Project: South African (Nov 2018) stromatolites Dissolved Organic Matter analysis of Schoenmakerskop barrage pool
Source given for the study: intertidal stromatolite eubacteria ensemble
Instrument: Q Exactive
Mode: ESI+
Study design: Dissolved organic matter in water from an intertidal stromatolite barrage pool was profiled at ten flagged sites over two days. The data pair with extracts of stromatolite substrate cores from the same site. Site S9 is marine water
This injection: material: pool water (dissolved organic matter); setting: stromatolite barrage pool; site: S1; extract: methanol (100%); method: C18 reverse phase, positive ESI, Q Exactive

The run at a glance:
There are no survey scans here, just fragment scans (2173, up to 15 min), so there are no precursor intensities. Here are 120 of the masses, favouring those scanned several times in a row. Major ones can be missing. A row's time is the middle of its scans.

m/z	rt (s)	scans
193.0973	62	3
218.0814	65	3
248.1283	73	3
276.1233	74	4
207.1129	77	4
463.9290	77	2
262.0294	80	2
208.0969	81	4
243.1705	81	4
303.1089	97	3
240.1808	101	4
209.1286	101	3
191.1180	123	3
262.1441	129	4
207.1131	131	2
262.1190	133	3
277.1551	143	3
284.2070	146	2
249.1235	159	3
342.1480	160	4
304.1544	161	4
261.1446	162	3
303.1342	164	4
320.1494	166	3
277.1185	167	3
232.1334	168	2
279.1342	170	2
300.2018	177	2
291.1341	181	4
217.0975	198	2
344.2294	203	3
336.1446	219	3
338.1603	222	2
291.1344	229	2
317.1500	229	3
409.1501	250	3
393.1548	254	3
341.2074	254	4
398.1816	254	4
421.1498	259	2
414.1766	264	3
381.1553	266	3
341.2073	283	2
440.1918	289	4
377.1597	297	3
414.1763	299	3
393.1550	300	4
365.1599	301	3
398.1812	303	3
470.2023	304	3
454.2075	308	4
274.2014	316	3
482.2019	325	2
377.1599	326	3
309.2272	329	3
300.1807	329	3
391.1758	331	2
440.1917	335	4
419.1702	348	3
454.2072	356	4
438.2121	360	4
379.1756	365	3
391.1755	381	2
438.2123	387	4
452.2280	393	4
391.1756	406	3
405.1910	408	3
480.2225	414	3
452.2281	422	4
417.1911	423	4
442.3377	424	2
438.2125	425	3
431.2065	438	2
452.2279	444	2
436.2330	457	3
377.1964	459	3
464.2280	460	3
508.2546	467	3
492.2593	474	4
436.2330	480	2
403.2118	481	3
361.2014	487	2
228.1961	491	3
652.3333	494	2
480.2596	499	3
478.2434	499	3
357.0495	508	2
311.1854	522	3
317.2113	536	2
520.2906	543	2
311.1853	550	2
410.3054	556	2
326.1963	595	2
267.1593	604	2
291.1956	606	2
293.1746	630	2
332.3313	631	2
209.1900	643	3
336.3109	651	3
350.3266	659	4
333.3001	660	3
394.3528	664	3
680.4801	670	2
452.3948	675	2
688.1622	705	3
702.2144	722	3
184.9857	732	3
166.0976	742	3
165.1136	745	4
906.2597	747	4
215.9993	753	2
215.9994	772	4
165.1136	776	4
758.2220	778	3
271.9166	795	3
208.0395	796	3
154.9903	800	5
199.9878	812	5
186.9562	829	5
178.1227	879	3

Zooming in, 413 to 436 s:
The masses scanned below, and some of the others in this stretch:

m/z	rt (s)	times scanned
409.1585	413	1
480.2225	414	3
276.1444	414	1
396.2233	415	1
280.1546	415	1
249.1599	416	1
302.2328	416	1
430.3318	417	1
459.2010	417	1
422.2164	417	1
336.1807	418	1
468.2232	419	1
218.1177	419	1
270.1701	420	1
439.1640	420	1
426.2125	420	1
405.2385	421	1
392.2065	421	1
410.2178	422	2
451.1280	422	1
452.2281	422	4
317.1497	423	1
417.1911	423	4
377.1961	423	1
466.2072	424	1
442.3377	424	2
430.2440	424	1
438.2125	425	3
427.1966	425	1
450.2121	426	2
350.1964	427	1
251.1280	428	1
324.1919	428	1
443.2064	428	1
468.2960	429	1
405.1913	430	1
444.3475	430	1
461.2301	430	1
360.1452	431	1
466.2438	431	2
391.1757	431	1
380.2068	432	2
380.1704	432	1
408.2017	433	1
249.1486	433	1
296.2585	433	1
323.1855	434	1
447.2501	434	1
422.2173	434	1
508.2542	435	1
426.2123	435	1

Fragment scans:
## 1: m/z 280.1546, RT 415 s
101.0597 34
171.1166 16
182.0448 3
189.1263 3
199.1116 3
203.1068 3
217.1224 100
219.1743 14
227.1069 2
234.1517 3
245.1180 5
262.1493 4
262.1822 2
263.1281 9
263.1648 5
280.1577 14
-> C15H22NO4+; most likely C15H18O4 as [M+NH4]+. No structure assigned.
Peaks: m/z 101.0597 C5H9O2+ | m/z 171.1166 C13H15+ | m/z 217.1224 C14H17O2+ loss of CH5NO2 | m/z 245.1180 C15H17O3+ loss of H2O + NH3 | m/z 263.1281 C15H19O4+ loss of NH3

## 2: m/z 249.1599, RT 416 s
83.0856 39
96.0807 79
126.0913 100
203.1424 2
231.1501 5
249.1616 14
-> Best ion formula, uncertain: C14H21N2O2+.
Peaks: m/z 83.0856 C6H11+ | m/z 96.0807 C6H10N+ | m/z 126.0913 C7H12NO+ | m/z 231.1501 C14H19N2O+ loss of H2O | m/z 249.1616 C14H21N2O2+ (precursor)

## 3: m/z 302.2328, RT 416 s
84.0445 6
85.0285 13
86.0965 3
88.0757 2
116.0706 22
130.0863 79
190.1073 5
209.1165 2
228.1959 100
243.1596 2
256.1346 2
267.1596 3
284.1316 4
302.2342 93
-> The ion is C16H32NO4+.
Peaks: m/z 84.0445 C4H6NO+ | m/z 85.0285 C4H5O2+ | m/z 116.0706 C5H10NO2+ | m/z 130.0863 C6H12NO2+ | m/z 190.1073 C8H16NO4+ | m/z 228.1959 C13H26NO2+ loss of C3H6O2 | m/z 302.2342 C16H32NO4+ (precursor)

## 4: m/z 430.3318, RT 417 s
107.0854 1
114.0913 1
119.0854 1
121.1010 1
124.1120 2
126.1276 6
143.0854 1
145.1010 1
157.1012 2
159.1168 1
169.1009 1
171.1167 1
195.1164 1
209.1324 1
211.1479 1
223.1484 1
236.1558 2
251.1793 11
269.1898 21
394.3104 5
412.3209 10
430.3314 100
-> The ion is C27H44NO3+. Class: Steroids and steroid derivatives.
Peaks: m/z 114.0913 C6H12NO+ | m/z 121.1010 C9H13+ | m/z 124.1120 C8H14N+ | m/z 126.1276 C8H16N+ | m/z 143.0854 C11H11+ | m/z 145.1010 C11H13+ | m/z 157.1012 C12H13+ | m/z 169.1009 C13H13+ | m/z 171.1167 C13H15+ | m/z 195.1164 C15H15+ | m/z 209.1324 C16H17+ | m/z 269.1898 C19H25O+ | m/z 394.3104 C27H40NO+ loss of 2 H2O | m/z 412.3209 C27H42NO2+ loss of H2O | m/z 430.3314 C27H44NO3+ (precursor)

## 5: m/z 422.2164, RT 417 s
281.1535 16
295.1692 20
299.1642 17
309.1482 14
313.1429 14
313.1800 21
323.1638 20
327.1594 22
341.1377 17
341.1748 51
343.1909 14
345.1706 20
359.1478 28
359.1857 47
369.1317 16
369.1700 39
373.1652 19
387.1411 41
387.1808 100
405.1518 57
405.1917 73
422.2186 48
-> C22H32NO7+; most likely C22H28O7 as [M+NH4]+. No structure assigned.
Peaks: m/z 281.1535 C19H21O2+ | m/z 295.1692 C20H23O2+ | m/z 299.1642 C19H23O3+ | m/z 309.1482 C20H21O3+ | m/z 313.1429 C19H21O4+ | m/z 313.1800 C20H25O3+ | m/z 323.1638 C21H23O3+ | m/z 327.1594 C20H23O4+ | m/z 341.1377 C20H21O5+ | m/z 341.1748 C21H25O4+ | m/z 343.1909 C21H27O4+ loss of CH5NO3 | m/z 345.1706 C20H25O5+ loss of C2H7NO2 | m/z 359.1478 C20H23O6+ | m/z 359.1857 C21H27O5+ loss of CH5NO2 | m/z 369.1700 C22H25O5+ loss of 2 H2O + NH3 | m/z 373.1652 C21H25O6+ | m/z 387.1808 C22H27O6+ loss of H2O + NH3 | m/z 405.1917 C22H29O7+ loss of NH3 | m/z 422.2186 C22H32NO7+ (precursor)

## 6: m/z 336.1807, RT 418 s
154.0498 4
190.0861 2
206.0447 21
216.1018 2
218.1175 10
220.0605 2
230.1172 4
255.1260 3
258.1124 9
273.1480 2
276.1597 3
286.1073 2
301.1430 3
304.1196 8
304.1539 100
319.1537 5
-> The ion is C18H26NO5+.
Peaks: m/z 206.0447 C10H8NO4+ | m/z 218.1175 C13H16NO2+ | m/z 258.1124 C15H16NO3+ | m/z 304.1539 C17H22NO4+ loss of CH4O | m/z 319.1537 C18H23O5+ loss of NH3

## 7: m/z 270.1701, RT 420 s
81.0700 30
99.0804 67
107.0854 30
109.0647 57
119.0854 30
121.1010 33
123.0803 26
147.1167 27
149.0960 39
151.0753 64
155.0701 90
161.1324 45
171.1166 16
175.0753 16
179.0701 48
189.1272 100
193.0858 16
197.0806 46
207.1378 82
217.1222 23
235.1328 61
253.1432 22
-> The ion is C14H24NO4+.
Peaks: m/z 81.0700 C6H9+ | m/z 99.0804 C6H11O+ | m/z 107.0854 C8H11+ | m/z 109.0647 C7H9O+ | m/z 119.0854 C9H11+ | m/z 121.1010 C9H13+ | m/z 123.0803 C8H11O+ | m/z 147.1167 C11H15+ | m/z 149.0960 C10H13O+ | m/z 151.0753 C9H11O2+ | m/z 155.0701 C8H11O3+ | m/z 161.1324 C12H17+ | m/z 171.1166 C13H15+ | m/z 175.0753 C11H11O2+ | m/z 189.1272 C13H17O+ | m/z 193.0858 C11H13O3+ | m/z 197.0806 C10H13O4+ loss of C4H11N | m/z 207.1378 C13H19O2+ loss of CH5NO2 | m/z 217.1222 C14H17O2+ loss of 2 H2O + NH3 | m/z 235.1328 C14H19O3+ loss of H2O + NH3 | m/z 253.1432 C14H21O4+ loss of NH3

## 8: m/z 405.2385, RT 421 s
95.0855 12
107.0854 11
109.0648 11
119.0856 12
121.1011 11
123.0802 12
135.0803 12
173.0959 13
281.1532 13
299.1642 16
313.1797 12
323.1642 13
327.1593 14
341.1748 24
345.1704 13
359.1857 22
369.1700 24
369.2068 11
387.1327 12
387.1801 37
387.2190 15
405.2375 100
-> Low-mass fragments fit 135.0803 C9H11O+, 123.0802 C8H11O+, 121.1011 C9H13+, 119.0856 C9H11+, 109.0648 C7H9O+, 107.0854 C8H11+, 95.0855 C7H11+. No confident formula. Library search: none.

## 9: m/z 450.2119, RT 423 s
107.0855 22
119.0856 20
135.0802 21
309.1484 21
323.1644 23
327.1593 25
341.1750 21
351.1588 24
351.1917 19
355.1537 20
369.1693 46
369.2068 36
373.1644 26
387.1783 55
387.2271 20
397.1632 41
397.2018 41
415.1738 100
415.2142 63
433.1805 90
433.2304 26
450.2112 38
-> Best ion formula, uncertain: C23H32NO8+.
Candidates for C23H28O8 [M+NH4]+, with the chance of each: CC1(C)OC(=O)C=CC2(C)C1CC(=O)C1(C)C2CCC2(C)C(C(=O)O)OC(=O)C3OC321, p=23% | not listed, p=77%
Peaks: m/z 107.0855 C8H11+ | m/z 119.0856 C9H11+ | m/z 135.0802 C9H11O+ | m/z 309.1484 C20H21O3+ | m/z 323.1644 C21H23O3+ | m/z 327.1593 C20H23O4+ | m/z 341.1750 C21H25O4+ | m/z 351.1588 C22H23O4+ | m/z 355.1537 C21H23O5+ | m/z 369.1693 C22H25O5+ | m/z 373.1644 C21H25O6+ loss of C2H7NO2 | m/z 450.2112 C23H32NO8+ (precursor)

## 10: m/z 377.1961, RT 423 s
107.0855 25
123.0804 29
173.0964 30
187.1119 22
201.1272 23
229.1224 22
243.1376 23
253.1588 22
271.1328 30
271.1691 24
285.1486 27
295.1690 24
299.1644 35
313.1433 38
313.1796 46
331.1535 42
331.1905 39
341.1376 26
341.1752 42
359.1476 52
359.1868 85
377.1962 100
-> C21H29O6+; most likely C21H28O6 as [M+H]+. No structure assigned.
Peaks: m/z 107.0855 C8H11+ | m/z 123.0804 C8H11O+ | m/z 173.0964 C12H13O+ | m/z 187.1119 C13H15O+ | m/z 201.1272 C14H17O+ | m/z 229.1224 C15H17O2+ | m/z 243.1376 C16H19O2+ | m/z 253.1588 C18H21O+ | m/z 271.1328 C17H19O3+ | m/z 271.1691 C18H23O2+ | m/z 285.1486 C18H21O3+ loss of C3H8O3 | m/z 295.1690 C20H23O2+ | m/z 299.1644 C19H23O3+ loss of C2H6O3 | m/z 313.1433 C19H21O4+ | m/z 313.1796 C20H25O3+ loss of CH2O2 + H2O | m/z 331.1535 C19H23O5+ loss of C2H6O | m/z 331.1905 C20H27O4+ loss of CH2O2 | m/z 341.1752 C21H25O4+ loss of 2 H2O | m/z 377.1962 C21H29O6+ (precursor)

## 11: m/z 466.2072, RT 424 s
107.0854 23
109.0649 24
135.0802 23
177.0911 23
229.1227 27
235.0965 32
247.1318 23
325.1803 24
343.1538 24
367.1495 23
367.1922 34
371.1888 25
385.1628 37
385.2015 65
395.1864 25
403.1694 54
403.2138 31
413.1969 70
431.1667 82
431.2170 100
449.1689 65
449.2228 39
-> The ion is C23H32NO9+. This scan alone may not settle the call.

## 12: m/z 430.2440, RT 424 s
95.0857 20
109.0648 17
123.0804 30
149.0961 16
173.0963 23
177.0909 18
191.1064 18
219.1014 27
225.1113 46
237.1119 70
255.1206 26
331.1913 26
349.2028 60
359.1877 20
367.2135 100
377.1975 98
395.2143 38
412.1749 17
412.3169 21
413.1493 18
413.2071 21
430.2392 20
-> C21H36NO8+; most likely C21H32O8 as [M+NH4]+. No structure assigned.
Peaks: m/z 95.0857 C7H11+ | m/z 109.0648 C7H9O+ | m/z 123.0804 C8H11O+ | m/z 149.0961 C10H13O+ | m/z 173.0963 C12H13O+ | m/z 177.0909 C11H13O2+ | m/z 191.1064 C12H15O2+ | m/z 219.1014 C13H15O3+ | m/z 225.1113 C12H17O4+ | m/z 237.1119 C13H17O4+ | m/z 331.1913 C20H27O4+ | m/z 430.2392 C21H36NO8+ (precursor)

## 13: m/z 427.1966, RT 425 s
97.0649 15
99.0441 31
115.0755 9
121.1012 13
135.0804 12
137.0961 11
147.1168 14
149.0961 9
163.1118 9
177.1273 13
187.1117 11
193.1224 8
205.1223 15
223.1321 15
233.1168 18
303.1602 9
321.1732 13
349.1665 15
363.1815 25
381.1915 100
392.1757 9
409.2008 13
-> Best ion formula, uncertain: C21H31O9+.
Peaks: m/z 97.0649 C6H9O+ | m/z 99.0441 C5H7O2+ | m/z 115.0755 C6H11O2+ | m/z 121.1012 C9H13+ | m/z 135.0804 C9H11O+ | m/z 137.0961 C9H13O+ | m/z 147.1168 C11H15+ | m/z 149.0961 C10H13O+ | m/z 163.1118 C11H15O+ | m/z 177.1273 C12H17O+ | m/z 187.1117 C13H15O+ | m/z 193.1224 C12H17O2+ | m/z 205.1223 C13H17O2+ | m/z 223.1321 C13H19O3+ | m/z 233.1168 C14H17O3+ | m/z 381.1915 C20H29O7+ loss of CH2O2

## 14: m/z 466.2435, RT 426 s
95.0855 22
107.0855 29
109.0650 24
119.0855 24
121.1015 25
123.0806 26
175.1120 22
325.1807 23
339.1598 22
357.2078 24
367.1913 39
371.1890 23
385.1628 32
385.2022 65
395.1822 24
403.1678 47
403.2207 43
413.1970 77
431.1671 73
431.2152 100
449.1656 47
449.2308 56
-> The ion is C24H36NO8+.

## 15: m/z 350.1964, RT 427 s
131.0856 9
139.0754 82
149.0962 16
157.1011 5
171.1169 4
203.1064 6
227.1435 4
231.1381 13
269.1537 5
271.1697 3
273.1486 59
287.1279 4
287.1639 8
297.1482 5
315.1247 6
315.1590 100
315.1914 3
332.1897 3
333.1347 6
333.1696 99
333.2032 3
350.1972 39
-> The ion is C19H28NO5+.
Peaks: m/z 131.0856 C10H11+ | m/z 139.0754 C8H11O2+ | m/z 149.0962 C10H13O+ | m/z 157.1011 C12H13+ | m/z 203.1064 C13H15O2+ | m/z 227.1435 C16H19O+ | m/z 231.1381 C15H19O2+ | m/z 269.1537 C18H21O2+ | m/z 273.1486 C17H21O3+ loss of C2H7NO2 | m/z 287.1639 C18H23O3+ loss of CH5NO2 | m/z 297.1482 C19H21O3+ loss of 2 H2O + NH3 | m/z 315.1590 C19H23O4+ loss of H2O + NH3 | m/z 333.1696 C19H25O5+ loss of NH3 | m/z 350.1972 C19H28NO5+ (precursor)

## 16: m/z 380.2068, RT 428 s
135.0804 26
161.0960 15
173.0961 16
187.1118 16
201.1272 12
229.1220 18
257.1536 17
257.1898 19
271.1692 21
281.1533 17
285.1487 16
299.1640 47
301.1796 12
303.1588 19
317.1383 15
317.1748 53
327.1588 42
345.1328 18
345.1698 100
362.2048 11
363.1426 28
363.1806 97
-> C20H30NO6+; most likely C20H26O6 as [M+NH4]+. No structure assigned.
Peaks: m/z 135.0804 C9H11O+ | m/z 161.0960 C11H13O+ | m/z 173.0961 C12H13O+ | m/z 187.1118 C13H15O+ | m/z 201.1272 C14H17O+ | m/z 229.1220 C15H17O2+ | m/z 257.1536 C17H21O2+ | m/z 257.1898 C18H25O+ | m/z 271.1692 C18H23O2+ | m/z 281.1533 C19H21O2+ | m/z 285.1487 C18H21O3+ | m/z 299.1640 C19H23O3+ | m/z 301.1796 C19H25O3+ loss of CH5NO3 | m/z 303.1588 C18H23O4+ loss of C2H7NO2 | m/z 317.1383 C18H21O5+ | m/z 317.1748 C19H25O4+ loss of CH5NO2 | m/z 327.1588 C20H23O4+ loss of 2 H2O + NH3 | m/z 345.1698 C20H25O5+ loss of H2O + NH3 | m/z 363.1806 C20H27O6+ loss of NH3

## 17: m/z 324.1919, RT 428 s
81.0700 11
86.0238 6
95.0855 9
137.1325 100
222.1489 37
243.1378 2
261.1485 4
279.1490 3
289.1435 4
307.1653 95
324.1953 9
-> C16H26N3O4+; most likely C16H22N2O4 as [M+NH4]+. No structure assigned.
Peaks: m/z 81.0700 C6H9+ | m/z 86.0238 C3H4NO2+ | m/z 95.0855 C7H11+ | m/z 137.1325 C10H17+ | m/z 222.1489 C13H20NO2+ | m/z 307.1653 C16H23N2O4+ loss of NH3 | m/z 324.1953 C16H26N3O4+ (precursor)

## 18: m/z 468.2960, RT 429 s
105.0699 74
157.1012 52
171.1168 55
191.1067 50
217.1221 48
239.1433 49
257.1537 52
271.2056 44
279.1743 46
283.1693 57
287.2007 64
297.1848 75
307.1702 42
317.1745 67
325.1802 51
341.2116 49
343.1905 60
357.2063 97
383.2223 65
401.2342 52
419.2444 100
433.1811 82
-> C25H42NO7+; most likely C25H38O7 as [M+NH4]+. No structure assigned.
Peaks: m/z 105.0699 C8H9+ | m/z 157.1012 C12H13+ | m/z 171.1168 C13H15+ | m/z 191.1067 C12H15O2+ | m/z 217.1221 C14H17O2+ | m/z 239.1433 C17H19O+ | m/z 257.1537 C17H21O2+ | m/z 271.2056 C19H27O+ | m/z 287.2007 C19H27O2+ | m/z 341.2116 C22H29O3+ | m/z 357.2063 C22H29O4+ | m/z 383.2223 C24H31O4+

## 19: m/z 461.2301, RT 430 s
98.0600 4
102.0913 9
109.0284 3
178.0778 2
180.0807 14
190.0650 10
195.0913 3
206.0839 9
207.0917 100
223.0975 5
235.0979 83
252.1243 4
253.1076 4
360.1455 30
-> C25H29N6O3+; most likely C25H28N6O3 as [M+H]+. No structure assigned. Class: Benzene and substituted derivatives.
Peaks: m/z 98.0600 C5H8NO+ | m/z 102.0913 C5H12NO+ | m/z 180.0807 C13H10N+ | m/z 190.0650 C14H8N+ | m/z 207.0917 C14H11N2+ | m/z 223.0975 C13H11N4+ | m/z 235.0979 C14H11N4+ | m/z 360.1455 C20H18N5O2+

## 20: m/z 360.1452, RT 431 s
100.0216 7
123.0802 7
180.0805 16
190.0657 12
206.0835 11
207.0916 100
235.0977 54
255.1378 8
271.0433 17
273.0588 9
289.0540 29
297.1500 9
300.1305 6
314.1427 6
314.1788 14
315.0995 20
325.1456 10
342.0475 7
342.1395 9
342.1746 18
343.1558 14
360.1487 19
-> C20H18N5O2+; most likely C20H17N5O2 as [M+H]+. No structure assigned. Class: Benzene and substituted derivatives. This scan alone may not settle the call.
Peaks: m/z 123.0802 C8H11O+ | m/z 180.0805 C13H10N+ | m/z 190.0657 C14H8N+ | m/z 206.0835 C14H10N2+• | m/z 207.0916 C14H11N2+ | m/z 235.0977 C14H11N4+ | m/z 315.0995 C19H13N3O2+• | m/z 360.1487 C20H18N5O2+ (precursor)

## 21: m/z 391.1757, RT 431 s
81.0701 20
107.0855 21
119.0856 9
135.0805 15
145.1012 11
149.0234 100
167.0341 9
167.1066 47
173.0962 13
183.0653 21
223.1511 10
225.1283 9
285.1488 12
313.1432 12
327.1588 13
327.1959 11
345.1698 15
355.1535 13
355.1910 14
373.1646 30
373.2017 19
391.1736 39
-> The ion is C21H27O7+.
Peaks: m/z 81.0701 C6H9+ | m/z 107.0855 C8H11+ | m/z 119.0856 C9H11+ | m/z 135.0805 C9H11O+ | m/z 145.1012 C11H13+ | m/z 149.0234 C8H5O3+ | m/z 167.0341 C8H7O4+ | m/z 167.1066 C10H15O2+ | m/z 173.0962 C12H13O+ | m/z 183.0653 C9H11O4+ | m/z 225.1283 C16H17O+ | m/z 285.1488 C18H21O3+ | m/z 313.1432 C19H21O4+ loss of C2H6O3 | m/z 327.1588 C20H23O4+ loss of CH2O2 + H2O | m/z 345.1698 C20H25O5+ loss of CH2O2 | m/z 355.1535 C21H23O5+ loss of 2 H2O | m/z 373.1646 C21H25O6+ loss of H2O | m/z 391.1736 C21H27O7+ (precursor)

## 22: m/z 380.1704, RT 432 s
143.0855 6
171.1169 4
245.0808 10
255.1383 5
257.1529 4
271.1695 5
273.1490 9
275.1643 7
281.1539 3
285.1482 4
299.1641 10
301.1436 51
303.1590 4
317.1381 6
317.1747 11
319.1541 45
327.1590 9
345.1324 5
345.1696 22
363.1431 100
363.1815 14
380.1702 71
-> C19H26NO7+; most likely C19H22O7 as [M+NH4]+. No structure assigned.
Peaks: m/z 143.0855 C11H11+ | m/z 245.0808 C14H13O4+ | m/z 255.1383 C17H19O2+ | m/z 257.1529 C17H21O2+ | m/z 271.1695 C18H23O2+ | m/z 273.1490 C17H21O3+ | m/z 275.1643 C17H23O3+ | m/z 301.1436 C18H21O4+ loss of CH5NO3 | m/z 317.1381 C18H21O5+ loss of CH5NO2 | m/z 319.1541 C18H23O5+ loss of CH3NO2 | m/z 345.1324 C19H21O6+ loss of H2O + NH3 | m/z 363.1431 C19H23O7+ loss of NH3 | m/z 380.1702 C19H26NO7+ (precursor)

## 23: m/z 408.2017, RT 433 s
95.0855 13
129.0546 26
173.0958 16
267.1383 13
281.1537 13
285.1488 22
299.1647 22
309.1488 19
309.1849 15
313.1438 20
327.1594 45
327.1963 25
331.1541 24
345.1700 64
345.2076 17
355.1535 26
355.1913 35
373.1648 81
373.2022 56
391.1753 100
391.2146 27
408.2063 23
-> C21H30NO7+; most likely C21H26O7 as [M+NH4]+. No structure assigned.
Peaks: m/z 95.0855 C7H11+ | m/z 129.0546 C6H9O3+ | m/z 173.0958 C12H13O+ | m/z 267.1383 C18H19O2+ | m/z 281.1537 C19H21O2+ | m/z 285.1488 C18H21O3+ | m/z 299.1647 C19H23O3+ | m/z 309.1488 C20H21O3+ | m/z 313.1438 C19H21O4+ | m/z 327.1594 C20H23O4+ | m/z 331.1541 C19H23O5+ loss of C2H7NO2 | m/z 345.1700 C20H25O5+ loss of CH5NO2 | m/z 355.1535 C21H23O5+ loss of 2 H2O + NH3 | m/z 373.1648 C21H25O6+ loss of H2O + NH3 | m/z 391.1753 C21H27O7+ loss of NH3 | m/z 408.2063 C21H30NO7+ (precursor)

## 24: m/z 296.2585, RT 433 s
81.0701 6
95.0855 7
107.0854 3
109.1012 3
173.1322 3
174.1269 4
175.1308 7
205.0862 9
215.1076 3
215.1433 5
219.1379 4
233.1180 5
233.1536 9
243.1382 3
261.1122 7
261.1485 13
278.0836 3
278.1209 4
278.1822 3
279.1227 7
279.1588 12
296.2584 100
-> Best ion formula, uncertain: C18H34NO2+.

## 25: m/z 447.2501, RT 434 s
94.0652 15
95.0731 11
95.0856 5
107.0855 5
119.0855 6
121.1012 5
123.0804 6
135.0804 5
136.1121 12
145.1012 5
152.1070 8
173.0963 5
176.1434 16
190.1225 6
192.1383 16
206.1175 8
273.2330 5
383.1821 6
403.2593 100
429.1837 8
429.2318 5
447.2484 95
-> Precursor loses CO2 to 403.2593. Low-mass fragments fit 152.1070 C9H14NO+, 136.1121 C9H14N+, 135.0804 C9H11O+, 123.0804 C8H11O+, 121.1012 C9H13+, 119.0855 C9H11+, 107.0855 C8H11+, 95.0856 C7H11+, 94.0652 C6H8N+. No confident formula. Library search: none.

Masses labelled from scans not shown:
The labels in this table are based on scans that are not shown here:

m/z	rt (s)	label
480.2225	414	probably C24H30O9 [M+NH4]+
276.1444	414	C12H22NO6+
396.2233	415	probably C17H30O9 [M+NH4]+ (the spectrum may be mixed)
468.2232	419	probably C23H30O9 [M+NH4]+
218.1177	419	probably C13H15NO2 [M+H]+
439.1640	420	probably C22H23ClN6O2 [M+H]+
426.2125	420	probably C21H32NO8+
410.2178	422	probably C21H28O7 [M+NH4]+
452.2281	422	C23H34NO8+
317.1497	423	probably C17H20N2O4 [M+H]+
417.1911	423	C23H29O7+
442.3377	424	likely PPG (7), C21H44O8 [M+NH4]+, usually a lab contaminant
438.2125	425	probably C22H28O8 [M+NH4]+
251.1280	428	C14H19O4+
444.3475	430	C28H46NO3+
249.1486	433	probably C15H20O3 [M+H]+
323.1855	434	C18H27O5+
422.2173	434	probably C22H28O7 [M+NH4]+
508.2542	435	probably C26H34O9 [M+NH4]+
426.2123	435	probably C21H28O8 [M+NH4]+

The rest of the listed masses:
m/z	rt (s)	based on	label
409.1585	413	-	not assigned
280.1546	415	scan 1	probably C15H18O4 [M+NH4]+
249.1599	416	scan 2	tentatively C14H21N2O2+
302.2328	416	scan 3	C16H32NO4+
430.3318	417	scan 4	C27H44NO3+
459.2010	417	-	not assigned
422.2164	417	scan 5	probably C22H28O7 [M+NH4]+
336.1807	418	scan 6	C18H26NO5+
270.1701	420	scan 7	C14H24NO4+
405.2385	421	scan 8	not assigned
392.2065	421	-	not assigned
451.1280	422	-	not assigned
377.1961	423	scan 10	probably C21H28O6 [M+H]+
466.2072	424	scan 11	probably C23H32NO9+
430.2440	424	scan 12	probably C21H32O8 [M+NH4]+
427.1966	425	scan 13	tentatively C21H31O9+
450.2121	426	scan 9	tentatively C23H32NO8+
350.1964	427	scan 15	C19H28NO5+
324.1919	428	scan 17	probably C16H22N2O4 [M+NH4]+
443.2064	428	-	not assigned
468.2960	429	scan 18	probably C25H38O7 [M+NH4]+
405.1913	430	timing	probably [M+H]+ of the molecule that gives 422.2173 (C22H28O7)
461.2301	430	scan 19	probably C25H28N6O3 [M+H]+
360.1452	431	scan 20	probably C20H17N5O2 [M+H]+
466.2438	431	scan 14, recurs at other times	probably C24H36NO8+ (perhaps background, or a peak's tail)
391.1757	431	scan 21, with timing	probably [M+H-H2O]+ of the molecule that gives 426.2123 (C21H28O8)
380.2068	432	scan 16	probably C20H26O6 [M+NH4]+
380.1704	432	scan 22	probably C19H22O7 [M+NH4]+
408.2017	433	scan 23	probably C21H26O7 [M+NH4]+
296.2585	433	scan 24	tentatively C18H34NO2+
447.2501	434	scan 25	not assigned

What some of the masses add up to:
- At 434 s, 2 masses probably come from one molecule, C22H28O7: 422.2173 [M+NH4]+ and 405.1913 [M+H]+.
- At 435 s, 2 masses probably come from one molecule, C21H28O8: 426.2123 [M+NH4]+ and 391.1757 [M+H-H2O]+.